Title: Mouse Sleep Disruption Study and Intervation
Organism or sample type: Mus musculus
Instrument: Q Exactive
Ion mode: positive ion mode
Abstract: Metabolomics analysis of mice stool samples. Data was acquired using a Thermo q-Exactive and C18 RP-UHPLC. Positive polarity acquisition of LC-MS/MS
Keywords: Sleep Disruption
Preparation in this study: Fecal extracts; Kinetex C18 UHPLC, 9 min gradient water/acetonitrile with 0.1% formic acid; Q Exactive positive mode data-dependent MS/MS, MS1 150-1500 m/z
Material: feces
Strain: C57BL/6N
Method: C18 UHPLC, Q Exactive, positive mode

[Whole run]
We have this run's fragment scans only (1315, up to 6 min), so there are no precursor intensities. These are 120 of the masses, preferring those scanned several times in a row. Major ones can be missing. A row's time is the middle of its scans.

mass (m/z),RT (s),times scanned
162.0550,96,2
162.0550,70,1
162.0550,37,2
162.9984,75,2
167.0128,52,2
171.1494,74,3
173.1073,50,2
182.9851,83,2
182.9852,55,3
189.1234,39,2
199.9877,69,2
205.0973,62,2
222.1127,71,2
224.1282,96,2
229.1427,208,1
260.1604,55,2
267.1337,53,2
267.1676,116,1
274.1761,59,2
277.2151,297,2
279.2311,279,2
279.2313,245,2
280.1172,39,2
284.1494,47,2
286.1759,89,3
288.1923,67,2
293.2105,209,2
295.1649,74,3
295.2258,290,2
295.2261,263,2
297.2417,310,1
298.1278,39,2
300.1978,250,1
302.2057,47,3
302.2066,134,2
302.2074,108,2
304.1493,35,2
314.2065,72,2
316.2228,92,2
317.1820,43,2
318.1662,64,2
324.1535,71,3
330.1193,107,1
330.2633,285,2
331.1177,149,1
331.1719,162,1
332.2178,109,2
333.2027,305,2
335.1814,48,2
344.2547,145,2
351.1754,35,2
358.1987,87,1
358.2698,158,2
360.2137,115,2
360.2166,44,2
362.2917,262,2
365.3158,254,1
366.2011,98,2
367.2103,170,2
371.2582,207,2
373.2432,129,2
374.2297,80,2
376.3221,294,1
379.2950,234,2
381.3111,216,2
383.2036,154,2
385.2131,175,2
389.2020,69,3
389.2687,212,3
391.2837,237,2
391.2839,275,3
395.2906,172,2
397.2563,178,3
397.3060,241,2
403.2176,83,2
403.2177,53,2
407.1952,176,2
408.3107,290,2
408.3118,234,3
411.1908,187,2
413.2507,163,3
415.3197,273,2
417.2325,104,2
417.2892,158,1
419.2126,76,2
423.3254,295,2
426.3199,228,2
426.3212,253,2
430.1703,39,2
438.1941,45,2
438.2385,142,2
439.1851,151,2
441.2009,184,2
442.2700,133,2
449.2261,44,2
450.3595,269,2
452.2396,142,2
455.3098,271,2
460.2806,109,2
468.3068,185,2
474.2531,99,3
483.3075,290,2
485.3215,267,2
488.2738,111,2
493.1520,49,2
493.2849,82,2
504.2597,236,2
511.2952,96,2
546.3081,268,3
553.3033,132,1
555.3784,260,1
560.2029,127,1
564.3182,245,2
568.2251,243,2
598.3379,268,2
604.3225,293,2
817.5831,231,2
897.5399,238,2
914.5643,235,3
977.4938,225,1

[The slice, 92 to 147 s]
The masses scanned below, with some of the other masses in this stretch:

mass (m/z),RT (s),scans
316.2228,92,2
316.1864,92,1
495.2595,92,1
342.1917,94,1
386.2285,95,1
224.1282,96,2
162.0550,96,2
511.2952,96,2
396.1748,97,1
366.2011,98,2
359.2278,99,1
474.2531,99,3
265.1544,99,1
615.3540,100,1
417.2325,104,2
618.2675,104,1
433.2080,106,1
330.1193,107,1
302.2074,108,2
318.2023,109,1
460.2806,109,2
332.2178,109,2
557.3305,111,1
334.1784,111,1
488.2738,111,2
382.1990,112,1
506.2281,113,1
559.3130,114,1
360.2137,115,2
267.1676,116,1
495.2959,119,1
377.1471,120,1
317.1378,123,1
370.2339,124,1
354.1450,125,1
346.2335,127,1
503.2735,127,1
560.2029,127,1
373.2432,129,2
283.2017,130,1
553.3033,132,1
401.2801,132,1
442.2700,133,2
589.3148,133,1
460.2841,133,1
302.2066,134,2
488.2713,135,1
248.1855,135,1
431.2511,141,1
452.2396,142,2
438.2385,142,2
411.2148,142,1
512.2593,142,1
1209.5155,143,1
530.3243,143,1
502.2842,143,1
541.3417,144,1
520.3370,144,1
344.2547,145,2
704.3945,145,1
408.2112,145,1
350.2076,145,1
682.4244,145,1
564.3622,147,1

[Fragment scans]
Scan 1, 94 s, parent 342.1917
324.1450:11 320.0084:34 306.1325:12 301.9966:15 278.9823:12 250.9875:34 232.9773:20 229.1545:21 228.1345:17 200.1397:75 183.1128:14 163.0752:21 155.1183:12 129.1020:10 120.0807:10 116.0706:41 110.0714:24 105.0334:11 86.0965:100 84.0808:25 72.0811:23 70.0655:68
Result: Best ion formula, uncertain: C17H28NO6+. The call may need more than this one scan.
Assigned peaks: m/z 70.0655 C4H8N+; m/z 72.0811 C4H10N+; m/z 84.0808 C5H10N+; m/z 86.0965 C5H12N+; m/z 105.0334 C7H5O+; m/z 116.0706 C5H10NO2+; m/z 120.0807 C8H10N+; m/z 163.0752 C10H11O2+

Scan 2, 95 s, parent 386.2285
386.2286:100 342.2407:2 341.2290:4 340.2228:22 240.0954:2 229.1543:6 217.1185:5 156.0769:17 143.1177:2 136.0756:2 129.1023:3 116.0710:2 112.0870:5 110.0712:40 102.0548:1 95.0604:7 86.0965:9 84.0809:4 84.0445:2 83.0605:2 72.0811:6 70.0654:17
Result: Best ion formula, uncertain: C18H32N3O6+. Likely class: Carboxylic acids and derivatives.
Assigned peaks: m/z 70.0654 C4H8N+; m/z 72.0811 C4H10N+; m/z 83.0605 C4H7N2+; m/z 84.0445 C4H6NO+; m/z 84.0809 C5H10N+; m/z 86.0965 C5H12N+; m/z 95.0604 C5H7N2+; m/z 110.0712 C5H8N3+; m/z 112.0870 C5H10N3+; m/z 116.0710 C5H10NO2+; m/z 129.1023 C6H13N2O+; m/z 143.1177 C7H15N2O+; m/z 156.0769 C6H10N3O2+; m/z 217.1185 C9H17N2O4+; m/z 229.1543 C11H21N2O3+; m/z 340.2228 C17H30N3O4+ (CH2O2 lost); m/z 342.2407 C17H32N3O4+ (CO2 lost); m/z 386.2286 C18H32N3O6+ precursor

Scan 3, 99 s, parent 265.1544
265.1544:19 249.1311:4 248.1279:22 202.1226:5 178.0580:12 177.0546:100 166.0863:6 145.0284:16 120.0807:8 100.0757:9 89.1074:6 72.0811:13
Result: Formula C14H20N2O3, ion [M+H]+. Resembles Feruloylputrescine (COc1cc(C=CC(=O)NCCCCN)ccc1O) but not peak for peak; possibly an isomer. Class: Cinnamic acids and derivatives.
Assigned peaks: m/z 72.0811 C4H10N+; m/z 89.1074 C4H13N2+; m/z 145.0284 C9H5O2+; m/z 177.0546 C10H9O3+ (C4H12N2 lost); m/z 248.1279 C14H18NO3+ (NH3 lost); m/z 265.1544 C14H21N2O3+ precursor

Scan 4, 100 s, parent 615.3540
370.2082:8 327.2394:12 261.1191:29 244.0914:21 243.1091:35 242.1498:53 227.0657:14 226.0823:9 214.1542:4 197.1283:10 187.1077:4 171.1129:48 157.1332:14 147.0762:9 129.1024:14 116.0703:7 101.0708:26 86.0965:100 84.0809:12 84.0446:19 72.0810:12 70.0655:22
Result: By mass alone: 147.0762 C5H11N2O3+, 116.0703 C5H10NO2+, 101.0708 C4H9N2O+, 86.0965 C5H12N+, 84.0809 C5H10N+, 84.0446 C4H6NO+, 72.0810 C4H10N+, 70.0655 C4H8N+. Commonly read as 86.0965 (leucine or isoleucine immonium), 84.0446 (glutamate or glutamine fragment), 70.0655 (proline immonium), though other structures fit. No confident formula. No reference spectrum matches.

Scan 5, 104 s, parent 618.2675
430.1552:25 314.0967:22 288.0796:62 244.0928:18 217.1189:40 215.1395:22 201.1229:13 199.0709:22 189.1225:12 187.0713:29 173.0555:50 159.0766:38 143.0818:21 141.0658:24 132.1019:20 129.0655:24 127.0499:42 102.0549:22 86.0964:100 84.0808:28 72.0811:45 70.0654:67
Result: By mass alone: 129.0655 C5H9N2O2+, 127.0499 C5H7N2O2+, 102.0549 C4H8NO2+, 86.0964 C5H12N+, 84.0808 C5H10N+, 72.0811 C4H10N+, 70.0654 C4H8N+. Commonly read as 86.0964 (leucine or isoleucine immonium), 84.0808 (lysine or pipecolate immonium), 70.0654 (proline immonium), though other structures fit. No confident formula. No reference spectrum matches.

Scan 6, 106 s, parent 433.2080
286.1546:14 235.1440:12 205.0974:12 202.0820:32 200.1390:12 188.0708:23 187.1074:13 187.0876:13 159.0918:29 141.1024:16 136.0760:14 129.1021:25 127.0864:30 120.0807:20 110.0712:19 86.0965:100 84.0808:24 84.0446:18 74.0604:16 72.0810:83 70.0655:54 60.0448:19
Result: By mass alone: 120.0807 C8H10N+, 86.0965 C5H12N+, 84.0808 C5H10N+, 84.0446 C4H6NO+, 74.0604 C3H8NO+, 72.0810 C4H10N+, 70.0655 C4H8N+, 60.0448 C2H6NO+. Commonly read as 120.0807 (phenylalanine immonium), 86.0965 (leucine or isoleucine immonium), 84.0808 (lysine or pipecolate immonium), though other structures fit. Tentative formulas, best first: C21H29N4O6+, score 0.14. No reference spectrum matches.

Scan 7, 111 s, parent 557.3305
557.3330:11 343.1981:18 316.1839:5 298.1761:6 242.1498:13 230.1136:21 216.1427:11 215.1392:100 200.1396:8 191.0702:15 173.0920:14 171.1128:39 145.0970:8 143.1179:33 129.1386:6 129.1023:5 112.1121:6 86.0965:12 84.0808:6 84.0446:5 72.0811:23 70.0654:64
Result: Likely formula C25H44N6O8 ([M+H]+, ion C25H45N6O8+).
Assigned peaks: m/z 70.0654 C4H8N+; m/z 72.0811 C4H10N+; m/z 84.0446 C4H6NO+; m/z 84.0808 C5H10N+; m/z 86.0965 C5H12N+; m/z 112.1121 C7H14N+; m/z 129.1023 C6H13N2O+; m/z 129.1386 C7H17N2+; m/z 143.1179 C7H15N2O+; m/z 145.0970 C6H13N2O2+; m/z 171.1128 C8H15N2O2+; m/z 173.0920 C7H13N2O3+; m/z 191.0702 C11H11O3+; m/z 200.1396 C9H18N3O2+; m/z 215.1392 C10H19N2O3+; m/z 230.1136 C9H16N3O4+; m/z 242.1498 C11H20N3O3+; m/z 298.1761 C14H24N3O4+; m/z 316.1839 C9H26N5O7+; m/z 343.1981 C15H27N4O5+; m/z 557.3330 C25H45N6O8+ precursor

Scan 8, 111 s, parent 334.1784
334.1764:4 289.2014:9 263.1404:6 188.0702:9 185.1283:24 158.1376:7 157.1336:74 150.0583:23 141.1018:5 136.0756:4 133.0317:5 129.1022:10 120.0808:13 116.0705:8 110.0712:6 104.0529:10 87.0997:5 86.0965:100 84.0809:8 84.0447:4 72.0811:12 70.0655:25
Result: Likely formula C14H27N3O4S ([M+H]+, ion C14H28N3O4S+).
Assigned peaks: m/z 70.0655 C4H8N+; m/z 72.0811 C4H10N+; m/z 84.0809 C5H10N+; m/z 86.0965 C5H12N+; m/z 104.0529 C4H10NS+; m/z 110.0712 C5H8N3+; m/z 116.0705 C5H10NO2+; m/z 120.0808 C8H10N+; m/z 129.1022 C6H13N2O+; m/z 133.0317 C5H9O2S+; m/z 141.1018 C7H13N2O+; m/z 150.0583 C5H12NO2S+; m/z 157.1336 C8H17N2O+; m/z 185.1283 C9H17N2O2+; m/z 334.1764 C14H28N3O4S+ precursor

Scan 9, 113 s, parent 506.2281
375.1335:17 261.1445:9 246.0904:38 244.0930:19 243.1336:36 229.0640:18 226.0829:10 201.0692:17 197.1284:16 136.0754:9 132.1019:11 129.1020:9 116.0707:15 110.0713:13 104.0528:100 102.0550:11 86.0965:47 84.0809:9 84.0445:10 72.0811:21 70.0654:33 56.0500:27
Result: Likely formula C20H35N5O8S ([M+H]+, ion C20H36N5O8S+). Likely class: Polypeptides.
Assigned peaks: m/z 56.0500 C3H6N+; m/z 70.0654 C4H8N+; m/z 72.0811 C4H10N+; m/z 84.0445 C4H6NO+; m/z 84.0809 C5H10N+; m/z 86.0965 C5H12N+; m/z 102.0550 C4H8NO2+; m/z 104.0528 C4H10NS+; m/z 110.0713 C5H8N3+; m/z 116.0707 C5H10NO2+; m/z 129.1020 C6H13N2O+; m/z 132.1019 C6H14NO2+; m/z 136.0754 C8H10NO+; m/z 197.1284 C10H17N2O2+; m/z 226.0829 C9H12N3O4+; m/z 243.1336 C11H19N2O4+; m/z 244.0930 C9H14N3O5+; m/z 261.1445 C11H21N2O5+; m/z 375.1335 C14H23N4O6S+
Chance of each structure for C20H35N5O8S [M+H]+: CCC(C)C(NC(=O)C(CCC(=O)O)NC(=O)C(CC(N)=O)NC(=O)C(N)CCSC)C(=O)O (in silico) (9%); CSCCC(N)C(=O)NC(CC(N)=O)C(=O)NC(CCC(=O)O)C(=O)NC(CC(C)C)C(=O)O (in silico) (6%); something else (85%)

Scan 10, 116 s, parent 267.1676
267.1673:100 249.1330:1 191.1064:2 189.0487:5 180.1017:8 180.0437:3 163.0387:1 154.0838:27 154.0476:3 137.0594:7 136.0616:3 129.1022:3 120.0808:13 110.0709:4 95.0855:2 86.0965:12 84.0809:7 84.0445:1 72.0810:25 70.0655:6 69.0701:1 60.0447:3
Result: Likely formula C12H24N2O3 ([M+Na]+, ion C12H24N2NaO3+). Likely class: Carboxylic acids and derivatives.
Assigned peaks: m/z 60.0447 C2H6NO+; m/z 69.0701 C5H9+; m/z 70.0655 C4H8N+; m/z 72.0810 C4H10N+; m/z 84.0445 C4H6NO+; m/z 84.0809 C5H10N+; m/z 86.0965 C5H12N+; m/z 95.0855 C7H11+; m/z 120.0808 C8H10N+; m/z 129.1022 C6H13N2O+; m/z 137.0594 C8H9O2+; m/z 154.0476 C5H9NNaO3+; m/z 154.0838 C6H13NNaO2+; m/z 180.1017 C10H14NO2+; m/z 267.1673 C12H24N2NaO3+ precursor

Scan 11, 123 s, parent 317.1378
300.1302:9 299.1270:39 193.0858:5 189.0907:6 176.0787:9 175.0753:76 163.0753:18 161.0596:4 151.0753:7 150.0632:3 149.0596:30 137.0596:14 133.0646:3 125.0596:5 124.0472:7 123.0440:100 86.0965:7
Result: The ion is C18H21O5+.
Assigned peaks: m/z 123.0440 C7H7O2+; m/z 125.0596 C7H9O2+; m/z 137.0596 C8H9O2+; m/z 149.0596 C9H9O2+; m/z 151.0753 C9H11O2+; m/z 161.0596 C10H9O2+; m/z 163.0753 C10H11O2+; m/z 175.0753 C11H11O2+; m/z 189.0907 C12H13O2+; m/z 193.0858 C11H13O3+; m/z 299.1270 C18H19O4+ (H2O lost)

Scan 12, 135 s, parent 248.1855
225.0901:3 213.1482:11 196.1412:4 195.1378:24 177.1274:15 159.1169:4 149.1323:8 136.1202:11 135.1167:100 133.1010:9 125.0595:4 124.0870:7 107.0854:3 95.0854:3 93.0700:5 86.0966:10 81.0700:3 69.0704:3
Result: Likely formula C12H22O4 ([M+NH4]+, ion C12H26NO4+).
Assigned peaks: m/z 93.0700 C7H9+; m/z 133.1010 C10H13+; m/z 135.1167 C10H15+; m/z 149.1323 C11H17+; m/z 177.1274 C12H17O+; m/z 195.1378 C12H19O2+ (2 H2O + NH3 lost); m/z 213.1482 C12H21O3+ (H2O + NH3 lost)

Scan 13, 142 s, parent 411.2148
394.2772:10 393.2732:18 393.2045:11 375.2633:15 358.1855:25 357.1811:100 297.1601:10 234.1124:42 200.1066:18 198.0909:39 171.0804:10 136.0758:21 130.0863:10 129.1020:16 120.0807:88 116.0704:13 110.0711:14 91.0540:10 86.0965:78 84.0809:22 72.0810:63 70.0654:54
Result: Best ion formula, uncertain: C20H31N2O7+. A better scan would help confirm this.
Assigned peaks: m/z 70.0654 C4H8N+; m/z 72.0810 C4H10N+; m/z 84.0809 C5H10N+; m/z 86.0965 C5H12N+; m/z 91.0540 C7H7+; m/z 116.0704 C5H10NO2+; m/z 120.0807 C8H10N+; m/z 129.1020 C6H13N2O+; m/z 130.0863 C6H12NO2+; m/z 136.0758 C8H10NO+; m/z 171.0804 C12H11O+; m/z 198.0909 C13H12NO+; m/z 200.1066 C13H14NO+; m/z 234.1124 C13H16NO3+; m/z 297.1601 C18H21N2O2+; m/z 357.1811 C20H25N2O4+ (3 H2O lost); m/z 393.2045 C20H29N2O6+ (H2O lost)

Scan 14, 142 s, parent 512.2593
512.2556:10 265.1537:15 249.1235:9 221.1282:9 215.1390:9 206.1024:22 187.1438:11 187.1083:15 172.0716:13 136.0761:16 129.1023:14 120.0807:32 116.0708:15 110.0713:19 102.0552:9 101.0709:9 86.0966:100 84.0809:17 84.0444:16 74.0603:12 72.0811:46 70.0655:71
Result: By mass alone: 136.0761 C8H10NO+, 120.0807 C8H10N+, 116.0708 C5H10NO2+, 102.0552 C4H8NO2+, 101.0709 C4H9N2O+, 86.0966 C5H12N+, 84.0809 C5H10N+, 84.0444 C4H6NO+, 74.0603 C3H8NO+, 72.0811 C4H10N+, 70.0655 C4H8N+. Commonly read as 136.0761 (tyrosine immonium), 120.0807 (phenylalanine immonium), 86.0966 (leucine or isoleucine immonium), though other structures fit. No confident formula. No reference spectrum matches.

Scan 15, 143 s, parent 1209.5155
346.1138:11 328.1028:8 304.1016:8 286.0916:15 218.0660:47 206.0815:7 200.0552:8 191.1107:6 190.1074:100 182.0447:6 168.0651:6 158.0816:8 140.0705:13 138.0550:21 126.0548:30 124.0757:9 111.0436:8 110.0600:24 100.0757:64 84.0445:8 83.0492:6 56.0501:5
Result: By mass alone: 158.0816 C7H12NO3+, 84.0445 C4H6NO+, 56.0501 C3H6N+. No confident formula. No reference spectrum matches.

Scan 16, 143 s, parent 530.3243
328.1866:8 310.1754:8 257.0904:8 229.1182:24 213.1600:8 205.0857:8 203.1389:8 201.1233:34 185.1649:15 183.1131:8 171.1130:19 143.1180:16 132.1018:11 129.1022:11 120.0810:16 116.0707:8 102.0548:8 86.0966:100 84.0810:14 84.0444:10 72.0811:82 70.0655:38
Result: By mass alone: 120.0810 C8H10N+, 116.0707 C5H10NO2+, 102.0548 C4H8NO2+, 86.0966 C5H12N+, 84.0810 C5H10N+, 84.0444 C4H6NO+, 72.0811 C4H10N+, 70.0655 C4H8N+. Commonly read as 120.0810 (phenylalanine immonium), 86.0966 (leucine or isoleucine immonium), 70.0655 (proline immonium), though other structures fit. No confident formula. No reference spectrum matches.

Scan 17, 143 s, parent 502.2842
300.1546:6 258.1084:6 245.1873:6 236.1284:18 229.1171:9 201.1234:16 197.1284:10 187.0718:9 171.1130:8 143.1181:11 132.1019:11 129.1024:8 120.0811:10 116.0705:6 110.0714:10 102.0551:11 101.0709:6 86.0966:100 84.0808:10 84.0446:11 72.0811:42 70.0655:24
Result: Best ion formula, uncertain: C22H40N5O8+.
Assigned peaks: m/z 70.0655 C4H8N+; m/z 72.0811 C4H10N+; m/z 84.0446 C4H6NO+; m/z 84.0808 C5H10N+; m/z 86.0966 C5H12N+; m/z 101.0709 C4H9N2O+; m/z 102.0551 C4H8NO2+; m/z 110.0714 C5H8N3+; m/z 116.0705 C5H10NO2+; m/z 120.0811 C8H10N+; m/z 129.1024 C6H13N2O+; m/z 132.1019 C6H14NO2+; m/z 143.1181 C7H15N2O+; m/z 171.1130 C8H15N2O2+; m/z 187.0718 C7H11N2O4+; m/z 197.1284 C10H17N2O2+; m/z 201.1234 C9H17N2O3+; m/z 236.1284 C13H18NO3+; m/z 245.1873 C12H25N2O3+; m/z 258.1084 C10H16N3O5+; m/z 300.1546 C13H22N3O5+

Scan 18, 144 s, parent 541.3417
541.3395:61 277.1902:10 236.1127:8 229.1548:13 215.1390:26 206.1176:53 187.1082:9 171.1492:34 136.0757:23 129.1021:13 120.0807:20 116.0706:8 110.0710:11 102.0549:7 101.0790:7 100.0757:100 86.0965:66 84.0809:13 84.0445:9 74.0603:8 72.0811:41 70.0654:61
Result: Best ion formula, uncertain: C30H45N4O5+. A better scan would help confirm this.
Assigned peaks: m/z 70.0654 C4H8N+; m/z 72.0811 C4H10N+; m/z 74.0603 C3H8NO+; m/z 84.0445 C4H6NO+; m/z 84.0809 C5H10N+; m/z 86.0965 C5H12N+; m/z 100.0757 C5H10NO+; m/z 102.0549 C4H8NO2+; m/z 110.0710 C5H8N3+; m/z 116.0706 C5H10NO2+; m/z 120.0807 C8H10N+; m/z 129.1021 C6H13N2O+; m/z 136.0757 C8H10NO+; m/z 171.1492 C9H19N2O+; m/z 187.1082 C8H15N2O3+; m/z 206.1176 C12H16NO2+; m/z 215.1390 C10H19N2O3+; m/z 229.1548 C11H21N2O3+; m/z 277.1902 C16H25N2O2+; m/z 541.3395 C30H45N4O5+ precursor

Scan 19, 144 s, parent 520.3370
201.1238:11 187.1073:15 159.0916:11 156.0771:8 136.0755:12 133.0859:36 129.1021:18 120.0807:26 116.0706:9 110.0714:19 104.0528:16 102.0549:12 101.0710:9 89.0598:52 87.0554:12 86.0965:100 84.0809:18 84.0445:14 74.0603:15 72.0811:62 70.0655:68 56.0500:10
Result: Best ion formula, uncertain: C22H50NO12+.
Assigned peaks: m/z 89.0598 C4H9O2+; m/z 133.0859 C6H13O3+

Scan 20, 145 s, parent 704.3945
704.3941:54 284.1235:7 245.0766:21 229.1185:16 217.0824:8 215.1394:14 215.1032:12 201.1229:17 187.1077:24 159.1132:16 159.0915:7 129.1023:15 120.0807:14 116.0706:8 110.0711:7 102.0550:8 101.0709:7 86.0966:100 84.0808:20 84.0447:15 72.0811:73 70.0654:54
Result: Likely formula C32H55N7O9 ([M+Na]+, ion C32H55N7NaO9+). Likely class: Polypeptides. This ion alone may not settle the call.
Assigned peaks: m/z 70.0654 C4H8N+; m/z 72.0811 C4H10N+; m/z 84.0447 C4H6NO+; m/z 84.0808 C5H10N+; m/z 86.0966 C5H12N+; m/z 101.0709 C4H9N2O+; m/z 102.0550 C4H8NO2+; m/z 110.0711 C5H8N3+; m/z 116.0706 C5H10NO2+; m/z 120.0807 C8H10N+; m/z 129.1023 C6H13N2O+; m/z 159.0915 C10H11N2+; m/z 159.1132 C7H15N2O2+; m/z 187.1077 C8H15N2O3+; m/z 201.1229 C9H17N2O3+; m/z 704.3941 C32H55N7NaO9+ precursor

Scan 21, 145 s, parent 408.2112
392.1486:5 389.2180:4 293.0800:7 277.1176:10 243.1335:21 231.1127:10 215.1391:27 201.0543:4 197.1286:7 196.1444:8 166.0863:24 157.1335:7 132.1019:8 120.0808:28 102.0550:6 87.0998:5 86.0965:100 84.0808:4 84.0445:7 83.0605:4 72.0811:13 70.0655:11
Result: Tentatively Ile-Glu-Phe, CCC(C)C(N)C(=O)NC(CCC(=O)O)C(=O)NC(Cc1ccccc1)C(=O)O or a related isomer (C20H29N3O6, [M+H]+).
Assigned peaks: m/z 70.0655 C4H8N+; m/z 72.0811 C4H10N+; m/z 83.0605 C4H7N2+; m/z 84.0445 C4H6NO+; m/z 86.0965 C5H12N+; m/z 102.0550 C4H8NO2+; m/z 120.0808 C8H10N+; m/z 132.1019 C6H14NO2+; m/z 157.1335 C8H17N2O+; m/z 166.0863 C9H12NO2+; m/z 196.1444 C10H18N3O+; m/z 197.1286 C10H17N2O2+; m/z 215.1391 C10H19N2O3+; m/z 231.1127 C13H15N2O2+; m/z 243.1335 C11H19N2O4+; m/z 277.1176 C14H17N2O4+
Chance of each structure for C20H29N3O6 [M+H]+: Ile-Glu-Phe, CCC(C)C(N)C(=O)NC(CCC(=O)O)C(=O)NC(Cc1ccccc1)C(=O)O (34%); Leu-Glu-Phe, CC(C)CC(N)C(=O)NC(CCC(=O)O)C(=O)NC(Cc1ccccc1)C(=O)O (9%); Glu-Ile-Phe, CCC(C)C(NC(=O)C(N)CCC(=O)O)C(=O)NC(Cc1ccccc1)C(=O)O (4%); something else (53%)

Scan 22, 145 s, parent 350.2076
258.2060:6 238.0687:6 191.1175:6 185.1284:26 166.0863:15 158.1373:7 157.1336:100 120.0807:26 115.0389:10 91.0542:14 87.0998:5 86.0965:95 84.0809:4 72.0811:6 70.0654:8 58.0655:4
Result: Likely Ile-Ala-Phe, CCC(C)C(N)C(=O)NC(C)C(=O)NC(Cc1ccccc1)C(=O)O or a close isomer (C18H27N3O4, [M+H]+). Likely class: Polypeptides.
Assigned peaks: m/z 70.0654 C4H8N+; m/z 72.0811 C4H10N+; m/z 84.0809 C5H10N+; m/z 86.0965 C5H12N+; m/z 91.0542 C7H7+; m/z 115.0389 C5H7O3+; m/z 120.0807 C8H10N+; m/z 157.1336 C8H17N2O+; m/z 166.0863 C9H12NO2+; m/z 185.1284 C9H17N2O2+; m/z 191.1175 C11H15N2O+

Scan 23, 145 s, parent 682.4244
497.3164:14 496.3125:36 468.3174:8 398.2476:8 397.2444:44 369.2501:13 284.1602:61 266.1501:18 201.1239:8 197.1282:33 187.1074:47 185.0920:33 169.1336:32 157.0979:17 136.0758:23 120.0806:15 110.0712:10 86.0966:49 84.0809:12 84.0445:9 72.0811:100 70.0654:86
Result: By mass alone: 120.0806 C8H10N+, 86.0966 C5H12N+, 84.0809 C5H10N+, 84.0445 C4H6NO+, 72.0811 C4H10N+, 70.0654 C4H8N+. Commonly read as 120.0806 (phenylalanine immonium), 86.0966 (leucine or isoleucine immonium), 70.0654 (proline immonium), though other structures fit. No confident formula. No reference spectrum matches.

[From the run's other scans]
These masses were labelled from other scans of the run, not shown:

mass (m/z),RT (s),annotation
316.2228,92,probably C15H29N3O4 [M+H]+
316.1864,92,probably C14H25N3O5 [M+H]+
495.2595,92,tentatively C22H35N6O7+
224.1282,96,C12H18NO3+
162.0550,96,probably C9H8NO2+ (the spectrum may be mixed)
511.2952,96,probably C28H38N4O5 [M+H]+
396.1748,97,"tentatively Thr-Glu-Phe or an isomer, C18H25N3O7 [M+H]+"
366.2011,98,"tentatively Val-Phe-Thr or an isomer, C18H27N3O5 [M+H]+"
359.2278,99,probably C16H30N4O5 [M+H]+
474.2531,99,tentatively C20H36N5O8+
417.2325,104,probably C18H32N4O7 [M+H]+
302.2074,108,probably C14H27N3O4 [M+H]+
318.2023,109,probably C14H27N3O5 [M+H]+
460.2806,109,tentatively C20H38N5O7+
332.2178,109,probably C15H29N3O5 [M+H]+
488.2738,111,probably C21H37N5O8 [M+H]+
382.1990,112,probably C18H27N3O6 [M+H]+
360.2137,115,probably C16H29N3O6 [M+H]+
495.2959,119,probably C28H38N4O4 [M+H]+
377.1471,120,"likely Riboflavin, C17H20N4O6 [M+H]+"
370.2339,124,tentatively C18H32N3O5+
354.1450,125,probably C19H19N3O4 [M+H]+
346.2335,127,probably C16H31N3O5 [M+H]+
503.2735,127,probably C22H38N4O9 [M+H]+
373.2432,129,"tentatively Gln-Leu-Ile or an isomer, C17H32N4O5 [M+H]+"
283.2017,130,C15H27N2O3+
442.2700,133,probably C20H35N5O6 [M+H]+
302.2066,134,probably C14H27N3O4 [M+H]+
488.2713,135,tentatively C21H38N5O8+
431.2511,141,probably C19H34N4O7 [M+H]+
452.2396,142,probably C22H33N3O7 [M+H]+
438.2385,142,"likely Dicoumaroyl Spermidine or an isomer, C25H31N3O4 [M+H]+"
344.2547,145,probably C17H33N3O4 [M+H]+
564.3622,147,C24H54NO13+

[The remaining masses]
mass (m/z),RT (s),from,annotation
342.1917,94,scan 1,tentatively C17H28NO6+
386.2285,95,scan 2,tentatively C18H32N3O6+
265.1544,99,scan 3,"tentatively Feruloylputrescine or an isomer, C14H20N2O3 [M+H]+"
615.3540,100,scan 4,unknown
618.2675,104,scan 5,unknown
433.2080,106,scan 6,unknown
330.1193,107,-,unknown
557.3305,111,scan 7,probably C25H44N6O8 [M+H]+
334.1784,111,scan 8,probably C14H27N3O4S [M+H]+
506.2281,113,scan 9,probably C20H35N5O8S [M+H]+
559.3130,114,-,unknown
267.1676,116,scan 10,probably C12H24N2O3 [M+Na]+
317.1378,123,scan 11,C18H21O5+
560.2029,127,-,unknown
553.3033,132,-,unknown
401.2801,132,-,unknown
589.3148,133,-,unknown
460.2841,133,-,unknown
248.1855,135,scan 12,probably C12H22O4 [M+NH4]+
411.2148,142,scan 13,tentatively C20H31N2O7+
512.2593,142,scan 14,unknown
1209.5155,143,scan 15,unknown
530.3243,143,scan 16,unknown
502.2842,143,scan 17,tentatively C22H40N5O8+
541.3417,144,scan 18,tentatively C30H45N4O5+
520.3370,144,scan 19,tentatively C22H50NO12+
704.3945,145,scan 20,probably C32H55N7O9 [M+Na]+
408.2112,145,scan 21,"tentatively Ile-Glu-Phe or an isomer, C20H29N3O6 [M+H]+"
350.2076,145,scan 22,"likely Ile-Ala-Phe or an isomer, C18H27N3O4 [M+H]+"
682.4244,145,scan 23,unknown